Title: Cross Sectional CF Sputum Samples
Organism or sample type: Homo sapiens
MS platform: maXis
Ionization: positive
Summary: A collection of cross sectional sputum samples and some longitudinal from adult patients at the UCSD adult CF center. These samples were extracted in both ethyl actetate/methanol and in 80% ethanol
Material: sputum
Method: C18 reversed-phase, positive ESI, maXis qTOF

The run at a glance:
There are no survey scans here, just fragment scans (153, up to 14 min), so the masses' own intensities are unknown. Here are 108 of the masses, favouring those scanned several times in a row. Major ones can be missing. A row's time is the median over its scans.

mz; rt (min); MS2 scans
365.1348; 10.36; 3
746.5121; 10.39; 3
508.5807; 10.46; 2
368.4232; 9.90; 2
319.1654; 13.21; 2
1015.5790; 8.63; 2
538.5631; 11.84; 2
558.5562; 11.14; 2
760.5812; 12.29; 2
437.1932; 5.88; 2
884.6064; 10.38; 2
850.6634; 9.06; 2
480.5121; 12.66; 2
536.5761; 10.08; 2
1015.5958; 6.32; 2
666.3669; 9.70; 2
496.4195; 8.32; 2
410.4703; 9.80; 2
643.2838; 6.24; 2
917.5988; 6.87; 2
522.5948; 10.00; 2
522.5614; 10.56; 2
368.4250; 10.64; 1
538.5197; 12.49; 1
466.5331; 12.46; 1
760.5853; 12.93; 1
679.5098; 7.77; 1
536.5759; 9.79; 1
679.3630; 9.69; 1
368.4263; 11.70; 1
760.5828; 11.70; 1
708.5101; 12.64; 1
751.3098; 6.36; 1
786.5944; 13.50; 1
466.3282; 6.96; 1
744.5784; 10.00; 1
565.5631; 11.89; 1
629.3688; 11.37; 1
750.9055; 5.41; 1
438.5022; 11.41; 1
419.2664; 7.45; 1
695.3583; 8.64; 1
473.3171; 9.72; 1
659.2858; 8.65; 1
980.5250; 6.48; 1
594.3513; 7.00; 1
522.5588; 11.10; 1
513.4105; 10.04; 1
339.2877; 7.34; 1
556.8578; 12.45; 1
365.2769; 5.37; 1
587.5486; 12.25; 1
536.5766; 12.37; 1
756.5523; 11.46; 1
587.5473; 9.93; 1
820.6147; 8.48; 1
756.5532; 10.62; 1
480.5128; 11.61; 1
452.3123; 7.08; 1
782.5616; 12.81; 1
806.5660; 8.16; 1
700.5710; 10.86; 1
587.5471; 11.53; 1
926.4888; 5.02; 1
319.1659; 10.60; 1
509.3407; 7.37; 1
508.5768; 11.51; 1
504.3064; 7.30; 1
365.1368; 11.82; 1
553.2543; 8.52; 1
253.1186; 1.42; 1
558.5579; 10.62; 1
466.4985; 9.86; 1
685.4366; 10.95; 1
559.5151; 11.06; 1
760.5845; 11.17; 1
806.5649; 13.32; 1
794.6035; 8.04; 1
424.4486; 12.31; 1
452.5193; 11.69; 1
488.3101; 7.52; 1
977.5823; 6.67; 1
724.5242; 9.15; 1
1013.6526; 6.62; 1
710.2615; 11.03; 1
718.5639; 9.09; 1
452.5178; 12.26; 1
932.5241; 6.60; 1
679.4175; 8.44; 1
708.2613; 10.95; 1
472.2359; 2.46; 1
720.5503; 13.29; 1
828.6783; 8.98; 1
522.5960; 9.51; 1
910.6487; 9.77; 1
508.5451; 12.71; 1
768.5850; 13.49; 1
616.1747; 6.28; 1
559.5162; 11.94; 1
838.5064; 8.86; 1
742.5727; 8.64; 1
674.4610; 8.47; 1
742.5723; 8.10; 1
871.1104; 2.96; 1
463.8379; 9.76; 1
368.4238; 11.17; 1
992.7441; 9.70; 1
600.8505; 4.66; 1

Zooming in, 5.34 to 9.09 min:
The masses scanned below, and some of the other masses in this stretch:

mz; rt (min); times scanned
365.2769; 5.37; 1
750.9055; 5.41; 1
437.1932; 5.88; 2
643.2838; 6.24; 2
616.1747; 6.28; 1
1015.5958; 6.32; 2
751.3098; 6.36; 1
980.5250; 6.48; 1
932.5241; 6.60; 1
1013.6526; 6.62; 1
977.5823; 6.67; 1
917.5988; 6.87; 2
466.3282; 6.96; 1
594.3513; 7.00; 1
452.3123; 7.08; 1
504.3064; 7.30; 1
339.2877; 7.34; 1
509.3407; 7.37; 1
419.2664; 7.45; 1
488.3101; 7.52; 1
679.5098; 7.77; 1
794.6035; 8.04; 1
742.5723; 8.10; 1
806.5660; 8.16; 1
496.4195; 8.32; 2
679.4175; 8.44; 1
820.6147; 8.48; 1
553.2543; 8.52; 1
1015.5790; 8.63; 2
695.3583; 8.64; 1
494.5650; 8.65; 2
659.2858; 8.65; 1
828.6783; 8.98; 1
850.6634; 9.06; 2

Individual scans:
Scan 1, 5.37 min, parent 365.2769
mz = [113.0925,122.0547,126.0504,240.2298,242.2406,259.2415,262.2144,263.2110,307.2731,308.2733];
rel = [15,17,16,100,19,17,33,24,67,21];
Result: Ion formula probably C19H38N2NaO3+.

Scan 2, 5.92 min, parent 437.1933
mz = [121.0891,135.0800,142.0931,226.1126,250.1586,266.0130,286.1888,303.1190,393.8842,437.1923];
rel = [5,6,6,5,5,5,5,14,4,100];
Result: Ion formula probably C24H30NaO6+.

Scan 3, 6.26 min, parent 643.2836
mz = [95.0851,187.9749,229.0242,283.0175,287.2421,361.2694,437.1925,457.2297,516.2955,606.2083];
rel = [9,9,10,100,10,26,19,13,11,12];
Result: Likely the lipid LPI 20:4 (C29H49O12P, [M+Na]+). Estimated probability 0.74.
Fragment ions: 361.2694 C21H38NaO3+; 283.0175 C6H13NaO9P+; 229.0242 C7H11NaO5P+; 95.0851 C7H11+

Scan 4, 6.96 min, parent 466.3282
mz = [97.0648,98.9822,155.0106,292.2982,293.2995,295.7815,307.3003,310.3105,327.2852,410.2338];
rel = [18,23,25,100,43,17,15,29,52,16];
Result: Composition C23H49NO6P+; not identified further. A better scan would help confirm this.

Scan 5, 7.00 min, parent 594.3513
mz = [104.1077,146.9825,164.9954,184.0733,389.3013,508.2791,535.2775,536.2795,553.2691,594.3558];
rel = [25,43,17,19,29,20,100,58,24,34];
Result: A weak lead: LPC 22:4, C30H54NO7P, [M+Na]+. Estimated probability 0.64.
Fragment ions: 594.3558 C30H54NNaO7P+ (precursor); 535.2775 C27H45NaO7P+ (C3H9N lost); 389.3013 C23H42NaO3+; 146.9825 C2H5NaO4P+; 104.1077 C5H14NO+

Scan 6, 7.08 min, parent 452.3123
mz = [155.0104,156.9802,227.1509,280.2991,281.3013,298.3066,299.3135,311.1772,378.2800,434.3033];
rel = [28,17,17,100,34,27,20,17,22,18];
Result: Ion formula probably C22H47NO6P+.

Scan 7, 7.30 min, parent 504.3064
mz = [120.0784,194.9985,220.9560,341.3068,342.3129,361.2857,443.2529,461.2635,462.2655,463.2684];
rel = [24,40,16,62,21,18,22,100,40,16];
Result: Likely the lipid LPE 18:0 (C23H48NO7P, [M+Na]+). Estimated probability 0.81.
Fragment ions: 461.2635 C21H43NaO7P+ (C2H5N lost); 443.2529 C21H41NaO6P+ (C2H7NO lost); 361.2857 C20H42O3P+; 341.3068 C21H41O3+; 120.0784 C6H11NNa+

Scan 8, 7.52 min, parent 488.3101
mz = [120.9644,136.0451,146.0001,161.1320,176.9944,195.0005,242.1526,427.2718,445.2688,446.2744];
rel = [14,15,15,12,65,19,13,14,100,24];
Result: A weak lead: LPE O-18:1, C23H48NO6P, [M+Na]+.

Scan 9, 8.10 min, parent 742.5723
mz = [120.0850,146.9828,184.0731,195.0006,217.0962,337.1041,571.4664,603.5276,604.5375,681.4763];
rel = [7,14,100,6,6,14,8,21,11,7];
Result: Likely the lipid PC O-34:3 (C42H80NO7P, [M+H]+). Estimated probability 0.81.
Fragment ions: 184.0731 C5H15NO4P+

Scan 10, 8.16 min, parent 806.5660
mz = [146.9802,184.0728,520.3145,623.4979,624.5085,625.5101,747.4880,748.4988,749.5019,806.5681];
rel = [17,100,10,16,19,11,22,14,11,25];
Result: Likely the lipid PC 38:6 (C46H80NO8P, [M+H]+). Estimated probability 0.74.
Fragment ions: 806.5681 C46H81NO8P+ (precursor); 749.5019 C42H72NO8P+•; 748.4988 C43H73O8P+•; 184.0728 C5H15NO4P+

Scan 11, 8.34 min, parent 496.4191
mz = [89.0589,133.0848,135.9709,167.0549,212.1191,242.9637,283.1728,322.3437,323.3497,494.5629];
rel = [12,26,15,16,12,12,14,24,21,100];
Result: Ion formula probably C26H58NO7+. The call may need more than this one scan. Some main peaks are unassigned, so the spectrum may be mixed.

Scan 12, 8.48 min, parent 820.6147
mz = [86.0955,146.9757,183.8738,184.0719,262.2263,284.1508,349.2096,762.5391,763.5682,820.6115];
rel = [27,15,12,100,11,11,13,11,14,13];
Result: A weak lead: PC O-40:6, C48H86NO7P, [M+H]+. A better scan would help confirm this. Estimated probability 0.57.
Fragment ions: 820.6115 C48H87NO7P+ (precursor); 763.5682 C45H80O7P+ (C3H7N lost); 762.5391 C44H77NO7P+ (C4H10 lost); 184.0719 C5H15NO4P+; 86.0955 C5H12N+

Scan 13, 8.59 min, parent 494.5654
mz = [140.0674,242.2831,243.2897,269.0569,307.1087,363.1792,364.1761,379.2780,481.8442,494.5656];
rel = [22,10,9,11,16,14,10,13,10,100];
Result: Ion formula probably C34H72N+.

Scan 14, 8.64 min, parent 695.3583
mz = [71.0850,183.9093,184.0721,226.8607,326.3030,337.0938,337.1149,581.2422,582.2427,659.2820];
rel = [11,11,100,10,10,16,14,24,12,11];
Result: Fragments with one fitting formula: 71.0850 C5H11+.

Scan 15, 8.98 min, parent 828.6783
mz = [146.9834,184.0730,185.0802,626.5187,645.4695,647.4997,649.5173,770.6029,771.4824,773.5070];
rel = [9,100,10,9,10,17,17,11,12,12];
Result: Ion formula probably C48H95NO7P+. A better scan would help confirm this. Estimated probability 0.72.
Fragment ions: 770.6029 C44H85NO7P+ (C4H10 lost); 649.5173 C36H74O7P+; 647.4997 C36H72O7P+; 185.0802 C9H13O4+; 184.0730 C5H15NO4P+; 146.9834 C4H4O4P+

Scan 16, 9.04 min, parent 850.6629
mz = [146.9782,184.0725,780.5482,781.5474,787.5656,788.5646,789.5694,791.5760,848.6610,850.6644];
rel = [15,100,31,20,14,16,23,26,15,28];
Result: Ion formula probably C50H93NO7P+. A better scan would help confirm this.

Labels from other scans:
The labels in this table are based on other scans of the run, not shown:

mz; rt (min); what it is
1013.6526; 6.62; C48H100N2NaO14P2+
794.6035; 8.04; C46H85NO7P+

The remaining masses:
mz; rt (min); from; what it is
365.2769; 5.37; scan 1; tentatively C19H38N2NaO3+
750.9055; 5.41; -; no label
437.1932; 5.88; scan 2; tentatively C24H30NaO6+
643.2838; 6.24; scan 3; likely LPI 20:4, C29H49O12P [M+Na]+
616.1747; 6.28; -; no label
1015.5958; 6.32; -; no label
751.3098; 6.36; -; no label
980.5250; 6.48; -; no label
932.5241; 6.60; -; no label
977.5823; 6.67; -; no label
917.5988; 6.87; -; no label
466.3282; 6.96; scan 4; probably C23H49NO6P+
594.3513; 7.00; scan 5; tentatively LPC 22:4, C30H54NO7P [M+Na]+
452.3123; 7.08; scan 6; tentatively C22H47NO6P+
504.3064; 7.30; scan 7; likely LPE 18:0, C23H48NO7P [M+Na]+
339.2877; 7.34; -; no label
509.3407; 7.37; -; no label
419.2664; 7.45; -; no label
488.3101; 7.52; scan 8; tentatively LPE O-18:1, C23H48NO6P [M+Na]+
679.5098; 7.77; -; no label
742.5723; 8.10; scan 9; likely PC O-34:3, C42H80NO7P [M+H]+
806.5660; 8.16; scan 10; likely PC 38:6, C46H80NO8P [M+H]+
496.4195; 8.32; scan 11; tentatively C26H58NO7+ (the spectrum may be mixed)
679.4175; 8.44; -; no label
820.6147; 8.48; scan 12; tentatively PC O-40:6, C48H86NO7P [M+H]+
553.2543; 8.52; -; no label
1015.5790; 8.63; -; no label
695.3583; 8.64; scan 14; no label
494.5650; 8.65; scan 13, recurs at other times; tentatively C34H72N+ (perhaps background, or a peak's tail)
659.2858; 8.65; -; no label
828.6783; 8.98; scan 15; tentatively C48H95NO7P+
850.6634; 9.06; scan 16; tentatively C50H93NO7P+